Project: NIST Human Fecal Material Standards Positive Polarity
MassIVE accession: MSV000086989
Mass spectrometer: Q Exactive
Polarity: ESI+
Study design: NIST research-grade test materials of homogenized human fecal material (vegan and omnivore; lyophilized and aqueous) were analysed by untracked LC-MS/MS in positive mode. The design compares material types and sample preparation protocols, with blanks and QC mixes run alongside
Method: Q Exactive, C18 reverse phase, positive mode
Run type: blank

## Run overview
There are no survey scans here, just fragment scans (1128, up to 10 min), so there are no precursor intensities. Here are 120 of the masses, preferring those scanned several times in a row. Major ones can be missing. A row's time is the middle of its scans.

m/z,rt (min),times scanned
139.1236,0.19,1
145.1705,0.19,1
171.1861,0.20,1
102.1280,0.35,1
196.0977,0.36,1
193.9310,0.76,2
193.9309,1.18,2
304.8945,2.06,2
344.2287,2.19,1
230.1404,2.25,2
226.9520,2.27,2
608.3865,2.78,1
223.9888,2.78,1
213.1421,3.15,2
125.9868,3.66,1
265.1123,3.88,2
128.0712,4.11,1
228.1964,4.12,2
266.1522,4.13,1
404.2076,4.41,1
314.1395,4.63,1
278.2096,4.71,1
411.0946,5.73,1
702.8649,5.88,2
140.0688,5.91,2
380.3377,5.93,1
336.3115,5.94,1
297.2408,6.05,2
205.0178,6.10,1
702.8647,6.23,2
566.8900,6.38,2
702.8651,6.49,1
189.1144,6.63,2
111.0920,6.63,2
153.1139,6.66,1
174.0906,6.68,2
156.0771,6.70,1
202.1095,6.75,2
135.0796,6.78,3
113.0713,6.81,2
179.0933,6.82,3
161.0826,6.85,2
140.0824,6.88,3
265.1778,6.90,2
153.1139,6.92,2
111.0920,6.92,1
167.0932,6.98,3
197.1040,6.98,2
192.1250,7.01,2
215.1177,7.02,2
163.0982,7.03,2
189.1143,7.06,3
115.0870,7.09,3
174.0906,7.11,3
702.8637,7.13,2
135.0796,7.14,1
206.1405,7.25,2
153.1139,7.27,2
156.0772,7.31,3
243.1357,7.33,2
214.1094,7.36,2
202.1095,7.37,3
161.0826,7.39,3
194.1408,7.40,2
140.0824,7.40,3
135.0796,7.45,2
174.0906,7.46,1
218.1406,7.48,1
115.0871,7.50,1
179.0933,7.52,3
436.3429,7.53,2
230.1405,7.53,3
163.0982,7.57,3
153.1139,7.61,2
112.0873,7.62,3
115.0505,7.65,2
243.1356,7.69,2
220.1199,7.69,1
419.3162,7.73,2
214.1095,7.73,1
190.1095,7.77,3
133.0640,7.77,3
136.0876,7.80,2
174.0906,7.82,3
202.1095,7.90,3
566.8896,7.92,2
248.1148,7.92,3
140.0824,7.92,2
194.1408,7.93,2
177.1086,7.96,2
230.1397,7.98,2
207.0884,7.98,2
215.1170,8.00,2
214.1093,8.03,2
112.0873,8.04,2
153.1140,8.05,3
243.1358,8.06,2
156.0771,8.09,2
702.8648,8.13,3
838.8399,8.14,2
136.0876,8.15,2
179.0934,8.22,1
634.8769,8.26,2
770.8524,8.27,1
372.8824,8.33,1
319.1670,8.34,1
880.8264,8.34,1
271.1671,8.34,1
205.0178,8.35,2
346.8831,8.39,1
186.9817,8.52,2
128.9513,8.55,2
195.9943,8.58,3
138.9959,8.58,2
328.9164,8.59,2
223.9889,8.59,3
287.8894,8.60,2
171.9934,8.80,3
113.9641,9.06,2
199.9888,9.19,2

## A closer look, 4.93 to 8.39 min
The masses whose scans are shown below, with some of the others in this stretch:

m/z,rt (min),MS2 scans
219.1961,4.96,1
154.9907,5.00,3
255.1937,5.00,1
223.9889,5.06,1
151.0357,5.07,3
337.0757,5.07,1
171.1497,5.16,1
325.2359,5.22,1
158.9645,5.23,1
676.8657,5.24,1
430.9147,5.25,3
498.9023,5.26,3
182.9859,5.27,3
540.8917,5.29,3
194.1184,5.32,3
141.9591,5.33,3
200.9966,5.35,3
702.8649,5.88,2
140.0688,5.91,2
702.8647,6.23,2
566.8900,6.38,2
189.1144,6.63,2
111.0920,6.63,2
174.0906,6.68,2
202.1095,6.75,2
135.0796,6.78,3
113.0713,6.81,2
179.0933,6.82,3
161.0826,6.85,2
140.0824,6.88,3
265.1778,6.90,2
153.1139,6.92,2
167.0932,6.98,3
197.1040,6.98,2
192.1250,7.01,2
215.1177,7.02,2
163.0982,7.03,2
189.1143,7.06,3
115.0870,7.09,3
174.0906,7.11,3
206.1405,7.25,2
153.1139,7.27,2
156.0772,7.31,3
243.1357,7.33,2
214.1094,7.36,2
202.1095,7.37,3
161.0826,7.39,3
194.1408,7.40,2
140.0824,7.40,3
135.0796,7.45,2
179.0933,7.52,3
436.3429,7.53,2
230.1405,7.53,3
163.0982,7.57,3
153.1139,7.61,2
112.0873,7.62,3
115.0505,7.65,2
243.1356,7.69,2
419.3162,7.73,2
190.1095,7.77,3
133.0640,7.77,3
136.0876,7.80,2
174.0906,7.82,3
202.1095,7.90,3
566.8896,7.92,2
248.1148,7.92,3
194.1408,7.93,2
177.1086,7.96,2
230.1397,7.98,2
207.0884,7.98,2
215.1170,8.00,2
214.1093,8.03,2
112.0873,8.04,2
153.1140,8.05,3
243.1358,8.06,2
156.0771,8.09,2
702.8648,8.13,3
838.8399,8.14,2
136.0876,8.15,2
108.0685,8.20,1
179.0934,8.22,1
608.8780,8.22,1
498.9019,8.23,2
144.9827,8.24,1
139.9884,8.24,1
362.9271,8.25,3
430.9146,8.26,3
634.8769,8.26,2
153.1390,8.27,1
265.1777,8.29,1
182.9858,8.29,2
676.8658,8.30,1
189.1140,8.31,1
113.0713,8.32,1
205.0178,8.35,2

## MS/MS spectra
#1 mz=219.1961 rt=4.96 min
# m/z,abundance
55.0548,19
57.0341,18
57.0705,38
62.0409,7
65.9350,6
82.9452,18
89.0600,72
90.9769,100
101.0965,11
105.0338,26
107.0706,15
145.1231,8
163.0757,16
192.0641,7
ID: Likely formula C12H26O3 ([M+H]+, ion C12H27O3+). (p = 0.86). Class: Organooxygen compounds.
Peak assignments:
- 145.1231: C8H17O2+ (C4H10O lost)
- 107.0706: C4H11O3+
- 101.0965: C6H13O+
- 57.0705: C4H9+
- 57.0341: C3H5O+
- 55.0548: C4H7+
Chance of each structure for C12H26O3 [M+H]+:
- 1-[2-(2-butoxyethoxy)ethoxy]butane, CCCCOCCOCCOCCCC, p=0.52
- other, p=0.48

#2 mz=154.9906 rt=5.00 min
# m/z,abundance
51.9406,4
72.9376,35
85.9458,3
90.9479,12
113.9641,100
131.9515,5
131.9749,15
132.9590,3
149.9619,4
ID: Likely inorganic or metal-containing ion. (p = 0.80)

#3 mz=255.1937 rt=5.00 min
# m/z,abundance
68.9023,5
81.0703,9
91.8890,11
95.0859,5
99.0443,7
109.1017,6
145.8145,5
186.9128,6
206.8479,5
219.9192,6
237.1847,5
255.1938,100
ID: Composition C13H28NaO3+; not identified further. Another ion of the same compound would help confirm this.

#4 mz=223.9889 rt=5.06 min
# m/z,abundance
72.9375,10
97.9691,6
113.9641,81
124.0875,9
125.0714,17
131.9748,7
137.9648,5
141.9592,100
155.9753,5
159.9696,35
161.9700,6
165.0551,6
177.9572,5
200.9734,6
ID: Likely inorganic or metal-containing ion. (p = 0.80)

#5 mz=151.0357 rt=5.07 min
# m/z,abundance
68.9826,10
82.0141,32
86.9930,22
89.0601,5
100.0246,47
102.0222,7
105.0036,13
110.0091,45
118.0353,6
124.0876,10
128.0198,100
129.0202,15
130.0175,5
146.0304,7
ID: Reads as magnesium adduct ion (MgC5H7N2O2+). (p = 0.79)

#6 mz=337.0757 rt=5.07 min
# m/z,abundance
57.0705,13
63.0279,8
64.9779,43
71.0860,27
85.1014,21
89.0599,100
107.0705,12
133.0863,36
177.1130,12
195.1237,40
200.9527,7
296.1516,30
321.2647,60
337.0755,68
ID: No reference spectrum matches. No confident formula. Low-mass fragments fit 107.0705 C4H11O3+, 89.0599 C4H9O2+, 85.1014 C6H13+, 71.0860 C5H11+, 57.0705 C4H9+.

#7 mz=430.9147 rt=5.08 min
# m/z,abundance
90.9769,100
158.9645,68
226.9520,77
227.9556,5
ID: Likely salt cluster ion. (p = 0.84)

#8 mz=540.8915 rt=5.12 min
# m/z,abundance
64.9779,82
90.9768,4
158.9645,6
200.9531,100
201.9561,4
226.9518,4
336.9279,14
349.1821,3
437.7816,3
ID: Likely inorganic or metal-containing ion. (p = 0.80)

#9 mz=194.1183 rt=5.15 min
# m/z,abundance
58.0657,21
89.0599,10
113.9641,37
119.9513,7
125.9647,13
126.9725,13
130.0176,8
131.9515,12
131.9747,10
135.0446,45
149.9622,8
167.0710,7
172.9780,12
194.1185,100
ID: Composition C11H16NO2+; not identified further. A better scan would help confirm this.

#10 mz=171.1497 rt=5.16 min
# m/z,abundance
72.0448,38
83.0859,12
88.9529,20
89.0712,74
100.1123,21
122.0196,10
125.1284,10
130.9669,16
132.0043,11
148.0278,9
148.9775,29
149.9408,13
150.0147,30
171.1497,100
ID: Tentatively 3-Cyclohexyl-1,1-dimethylurea, CN(C)C(=O)NC1CCCCC1 or a related isomer (C9H18N2O, [M+H]+). (p = 0.61).
Peak assignments:
- 171.1497: C9H19N2O+ precursor
- 100.1123: C6H14N+ (C3H5NO lost)
- 89.0712: C3H9N2O+ (C6H10 lost)
- 83.0859: C6H11+ (C3H8N2O lost)
- 72.0448: C3H6NO+ (C6H13N lost)
Chance of each structure for C9H18N2O [M+H]+:
- 3-Cyclohexyl-1,1-dimethylurea, CN(C)C(=O)NC1CCCCC1, p=0.48
- other, p=0.52

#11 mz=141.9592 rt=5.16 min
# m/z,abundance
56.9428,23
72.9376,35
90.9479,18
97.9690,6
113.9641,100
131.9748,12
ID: Likely inorganic or metal-containing ion. (p = 0.80)

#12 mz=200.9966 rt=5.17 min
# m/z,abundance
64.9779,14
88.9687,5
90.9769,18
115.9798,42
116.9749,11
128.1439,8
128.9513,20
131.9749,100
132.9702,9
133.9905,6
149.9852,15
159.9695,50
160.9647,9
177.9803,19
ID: Likely inorganic or metal-containing ion. (p = 0.80)

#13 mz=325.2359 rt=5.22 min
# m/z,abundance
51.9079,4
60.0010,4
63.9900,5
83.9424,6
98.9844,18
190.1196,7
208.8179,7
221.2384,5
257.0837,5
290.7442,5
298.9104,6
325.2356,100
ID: Best ion formula, uncertain: C17H34NaO4+. A better scan would help confirm this.

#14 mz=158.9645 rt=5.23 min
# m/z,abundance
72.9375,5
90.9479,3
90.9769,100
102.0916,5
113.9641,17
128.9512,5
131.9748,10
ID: Likely salt cluster ion. (p = 0.80)

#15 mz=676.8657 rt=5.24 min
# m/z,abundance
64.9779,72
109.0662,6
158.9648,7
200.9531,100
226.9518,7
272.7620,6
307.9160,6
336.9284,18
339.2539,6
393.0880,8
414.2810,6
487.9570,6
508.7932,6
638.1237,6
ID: Likely inorganic or metal-containing ion. (p = 0.80)

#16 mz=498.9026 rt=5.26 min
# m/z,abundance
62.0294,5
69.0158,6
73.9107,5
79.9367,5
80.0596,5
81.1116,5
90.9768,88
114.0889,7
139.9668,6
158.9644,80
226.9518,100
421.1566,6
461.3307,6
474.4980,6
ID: Likely salt cluster ion. (p = 0.96)

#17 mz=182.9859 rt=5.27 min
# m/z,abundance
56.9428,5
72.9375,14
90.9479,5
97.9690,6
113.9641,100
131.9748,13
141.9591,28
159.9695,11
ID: Likely inorganic or metal-containing ion. (p = 0.80)

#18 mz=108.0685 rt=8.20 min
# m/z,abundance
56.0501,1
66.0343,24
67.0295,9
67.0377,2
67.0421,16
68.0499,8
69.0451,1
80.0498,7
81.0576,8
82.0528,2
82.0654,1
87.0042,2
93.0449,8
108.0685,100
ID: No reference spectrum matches. No confident formula. Losses from the precursor: HCN to 81.0576. Low-mass fragments fit 93.0449 C5H5N2+, 80.0498 C5H6N+, 69.0451 C3H5N2+, 68.0499 C4H6N+, 67.0295 C3H3N2+, 66.0343 C4H4N+.

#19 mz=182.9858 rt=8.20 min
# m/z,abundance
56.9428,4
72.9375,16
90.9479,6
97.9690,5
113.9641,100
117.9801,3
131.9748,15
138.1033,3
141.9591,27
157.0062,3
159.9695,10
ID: Likely inorganic or metal-containing ion. (p = 0.80)

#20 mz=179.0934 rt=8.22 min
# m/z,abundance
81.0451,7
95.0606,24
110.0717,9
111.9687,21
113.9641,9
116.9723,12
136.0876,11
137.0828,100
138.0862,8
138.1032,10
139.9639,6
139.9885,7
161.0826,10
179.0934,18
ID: Likely formula C8H10N4O ([M+H]+, ion C8H11N4O+). (p = 0.84).
Peak assignments:
- 179.0934: C8H11N4O+ precursor
- 161.0826: C8H9N4+ (H2O lost)
- 137.0828: C6H9N4+ (C2H2O lost)
- 136.0876: C7H10N3+ (HNCO lost)
- 110.0717: C5H8N3+ (C3H3NO lost)
- 95.0606: C5H7N2+ (C3H4N2O lost)
- 81.0451: C4H5N2+ (C4H6N2O lost)

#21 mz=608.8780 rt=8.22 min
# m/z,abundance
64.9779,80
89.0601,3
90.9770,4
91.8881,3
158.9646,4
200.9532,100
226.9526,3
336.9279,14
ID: Likely inorganic or metal-containing ion. (p = 0.80)

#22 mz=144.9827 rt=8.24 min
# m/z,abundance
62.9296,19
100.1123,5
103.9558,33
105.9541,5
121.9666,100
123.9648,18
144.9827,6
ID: Likely inorganic or metal-containing ion. (p = 0.80)

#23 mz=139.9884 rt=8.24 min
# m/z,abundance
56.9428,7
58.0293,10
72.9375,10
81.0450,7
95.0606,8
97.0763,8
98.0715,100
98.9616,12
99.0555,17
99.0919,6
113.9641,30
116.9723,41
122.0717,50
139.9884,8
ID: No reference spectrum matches. No confident formula.

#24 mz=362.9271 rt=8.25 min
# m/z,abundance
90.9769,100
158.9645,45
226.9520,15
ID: Likely salt cluster ion. (p = 0.94)

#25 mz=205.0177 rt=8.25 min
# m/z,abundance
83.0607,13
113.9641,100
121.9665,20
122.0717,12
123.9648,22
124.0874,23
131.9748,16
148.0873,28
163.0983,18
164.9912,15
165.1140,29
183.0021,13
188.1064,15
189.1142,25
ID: Reads as iron adduct ion (FeC7H9N4+). A better scan would help confirm this. (p = 0.75)

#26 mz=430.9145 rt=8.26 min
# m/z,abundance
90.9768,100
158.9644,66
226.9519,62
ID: Likely salt cluster ion. (p = 0.84)

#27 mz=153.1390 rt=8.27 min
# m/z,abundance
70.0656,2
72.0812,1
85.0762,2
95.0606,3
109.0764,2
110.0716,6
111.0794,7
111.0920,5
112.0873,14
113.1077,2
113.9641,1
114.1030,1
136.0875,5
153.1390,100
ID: Composition C9H17N2+; not identified further.

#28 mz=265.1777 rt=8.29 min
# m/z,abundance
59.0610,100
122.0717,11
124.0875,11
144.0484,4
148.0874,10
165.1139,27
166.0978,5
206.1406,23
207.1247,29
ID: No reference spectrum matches. Candidate ion formulas, none certain: C12H21N6O+ 0.39. Low-mass fragments fit 166.0978 C8H12N3O+, 148.0874 C8H10N3+, 59.0610 C2H7N2+.

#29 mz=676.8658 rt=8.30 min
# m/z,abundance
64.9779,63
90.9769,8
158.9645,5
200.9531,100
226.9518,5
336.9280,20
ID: Likely inorganic or metal-containing ion. (p = 0.80)

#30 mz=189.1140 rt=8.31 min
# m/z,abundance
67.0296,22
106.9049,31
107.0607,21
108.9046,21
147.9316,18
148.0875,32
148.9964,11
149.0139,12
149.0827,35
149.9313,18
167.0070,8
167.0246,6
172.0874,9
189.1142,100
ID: Best ion formula, uncertain: C10H13N4+. Another ion of the same compound would help confirm this. (p = 0.89).
Peak assignments:
- 189.1142: C10H13N4+ precursor
- 172.0874: C10H10N3+ (NH3 lost)
- 149.0827: C7H9N4+ (C3H4 lost)
- 148.0875: C8H10N3+ (C2H3N lost)
- 107.0607: C6H7N2+ (C4H6N2 lost)
- 67.0296: C3H3N2+

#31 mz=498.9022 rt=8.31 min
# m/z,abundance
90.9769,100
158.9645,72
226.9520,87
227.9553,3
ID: Likely salt cluster ion. (p = 0.96)

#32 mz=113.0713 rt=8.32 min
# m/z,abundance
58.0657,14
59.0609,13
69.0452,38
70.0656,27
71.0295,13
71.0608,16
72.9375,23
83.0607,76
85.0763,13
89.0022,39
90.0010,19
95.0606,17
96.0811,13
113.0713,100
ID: Likely formula C5H8N2O ([M+H]+, ion C5H9N2O+). (p = 0.88).
Peak assignments:
- 113.0713: C5H9N2O+ precursor
- 95.0606: C5H7N2+ (H2O lost)
- 85.0763: C4H9N2+ (CO lost)
- 83.0607: C4H7N2+ (CH2O lost)
- 71.0608: C3H7N2+ (C2H2O lost)
- 70.0656: C4H8N+ (HNCO lost)
- 69.0452: C3H5N2+ (C2H4O lost)
- 59.0609: C2H7N2+ (C3H2O lost)
- 58.0657: C3H8N+ (C2HNO lost)

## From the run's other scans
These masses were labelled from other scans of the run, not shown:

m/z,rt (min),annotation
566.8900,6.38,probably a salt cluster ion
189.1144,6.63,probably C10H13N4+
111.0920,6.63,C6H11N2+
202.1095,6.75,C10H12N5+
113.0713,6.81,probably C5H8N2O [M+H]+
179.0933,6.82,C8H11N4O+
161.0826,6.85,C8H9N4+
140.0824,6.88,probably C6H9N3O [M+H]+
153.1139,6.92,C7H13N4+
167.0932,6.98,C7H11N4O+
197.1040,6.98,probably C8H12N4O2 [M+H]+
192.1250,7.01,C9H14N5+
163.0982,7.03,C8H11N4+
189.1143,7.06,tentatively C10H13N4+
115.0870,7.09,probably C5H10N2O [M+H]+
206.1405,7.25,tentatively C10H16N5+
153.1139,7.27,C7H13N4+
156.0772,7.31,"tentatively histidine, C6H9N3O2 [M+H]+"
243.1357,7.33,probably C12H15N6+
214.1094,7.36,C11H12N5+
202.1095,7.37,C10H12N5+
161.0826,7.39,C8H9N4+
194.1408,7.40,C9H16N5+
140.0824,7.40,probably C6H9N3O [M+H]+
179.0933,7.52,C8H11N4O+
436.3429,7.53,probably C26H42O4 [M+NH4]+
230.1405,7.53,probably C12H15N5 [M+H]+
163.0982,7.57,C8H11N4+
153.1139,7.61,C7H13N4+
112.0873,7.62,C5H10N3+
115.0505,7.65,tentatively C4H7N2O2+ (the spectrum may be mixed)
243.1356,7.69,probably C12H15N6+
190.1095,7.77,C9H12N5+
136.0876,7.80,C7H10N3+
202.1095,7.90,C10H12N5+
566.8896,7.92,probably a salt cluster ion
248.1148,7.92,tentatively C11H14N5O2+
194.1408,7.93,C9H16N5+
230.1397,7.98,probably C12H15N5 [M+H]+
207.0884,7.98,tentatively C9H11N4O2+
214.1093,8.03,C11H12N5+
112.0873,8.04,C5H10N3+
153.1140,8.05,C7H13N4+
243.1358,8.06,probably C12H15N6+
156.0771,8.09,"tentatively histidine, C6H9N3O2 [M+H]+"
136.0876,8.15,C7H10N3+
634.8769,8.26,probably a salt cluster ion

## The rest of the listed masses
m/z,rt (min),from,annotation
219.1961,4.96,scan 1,probably C12H26O3 [M+H]+
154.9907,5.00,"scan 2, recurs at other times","probably an inorganic or metal-containing ion (perhaps background, or a peak's tail)"
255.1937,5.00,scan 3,probably C13H28NaO3+
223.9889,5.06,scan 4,probably an inorganic or metal-containing ion
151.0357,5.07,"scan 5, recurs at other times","probably a magnesium adduct ion (perhaps background, or a peak's tail)"
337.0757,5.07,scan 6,unknown
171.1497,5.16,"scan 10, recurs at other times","tentatively 3-Cyclohexyl-1,1-dimethylurea or an isomer, C9H18N2O [M+H]+ (perhaps background, or a peak's tail)"
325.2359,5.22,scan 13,tentatively C17H34NaO4+
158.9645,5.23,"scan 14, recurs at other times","probably a salt cluster ion (perhaps background, or a peak's tail)"
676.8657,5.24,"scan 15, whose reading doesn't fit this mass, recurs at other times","unknown (perhaps background, or a peak's tail)"
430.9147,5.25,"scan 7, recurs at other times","probably a salt cluster ion (perhaps background, or a peak's tail)"
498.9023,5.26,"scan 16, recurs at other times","probably a salt cluster ion (perhaps background, or a peak's tail)"
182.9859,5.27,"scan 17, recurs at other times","probably an inorganic or metal-containing ion (perhaps background, or a peak's tail)"
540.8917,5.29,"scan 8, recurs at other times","probably an inorganic or metal-containing ion (perhaps background, or a peak's tail)"
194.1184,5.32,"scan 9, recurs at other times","probably C11H16NO2+ (perhaps background, or a peak's tail)"
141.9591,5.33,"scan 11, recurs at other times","probably an inorganic or metal-containing ion (perhaps background, or a peak's tail)"
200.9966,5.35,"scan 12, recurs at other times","probably an inorganic or metal-containing ion (perhaps background, or a peak's tail)"
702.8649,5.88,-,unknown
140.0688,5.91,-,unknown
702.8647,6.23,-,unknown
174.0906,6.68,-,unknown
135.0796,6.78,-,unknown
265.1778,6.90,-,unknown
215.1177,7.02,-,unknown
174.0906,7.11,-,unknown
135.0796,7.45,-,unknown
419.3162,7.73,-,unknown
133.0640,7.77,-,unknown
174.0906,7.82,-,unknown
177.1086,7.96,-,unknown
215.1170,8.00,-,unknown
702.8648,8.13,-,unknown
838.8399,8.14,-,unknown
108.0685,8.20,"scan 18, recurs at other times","unknown (perhaps background, or a peak's tail)"
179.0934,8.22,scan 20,probably C8H10N4O [M+H]+
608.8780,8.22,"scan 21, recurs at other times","probably an inorganic or metal-containing ion (perhaps background, or a peak's tail)"
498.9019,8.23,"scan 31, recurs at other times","probably a salt cluster ion (perhaps background, or a peak's tail)"
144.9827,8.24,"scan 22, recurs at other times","probably an inorganic or metal-containing ion (perhaps background, or a peak's tail)"
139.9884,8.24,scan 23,unknown
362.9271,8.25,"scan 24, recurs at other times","probably a salt cluster ion (perhaps background, or a peak's tail)"
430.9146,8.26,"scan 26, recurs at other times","probably a salt cluster ion (perhaps background, or a peak's tail)"
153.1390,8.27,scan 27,probably C9H17N2+
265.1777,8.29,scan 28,unknown
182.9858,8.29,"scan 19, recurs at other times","probably an inorganic or metal-containing ion (perhaps background, or a peak's tail)"
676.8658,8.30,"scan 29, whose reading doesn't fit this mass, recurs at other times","unknown (perhaps background, or a peak's tail)"
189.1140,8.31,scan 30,tentatively C10H13N4+
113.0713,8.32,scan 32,probably C5H8N2O [M+H]+
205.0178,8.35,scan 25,probably an iron adduct ion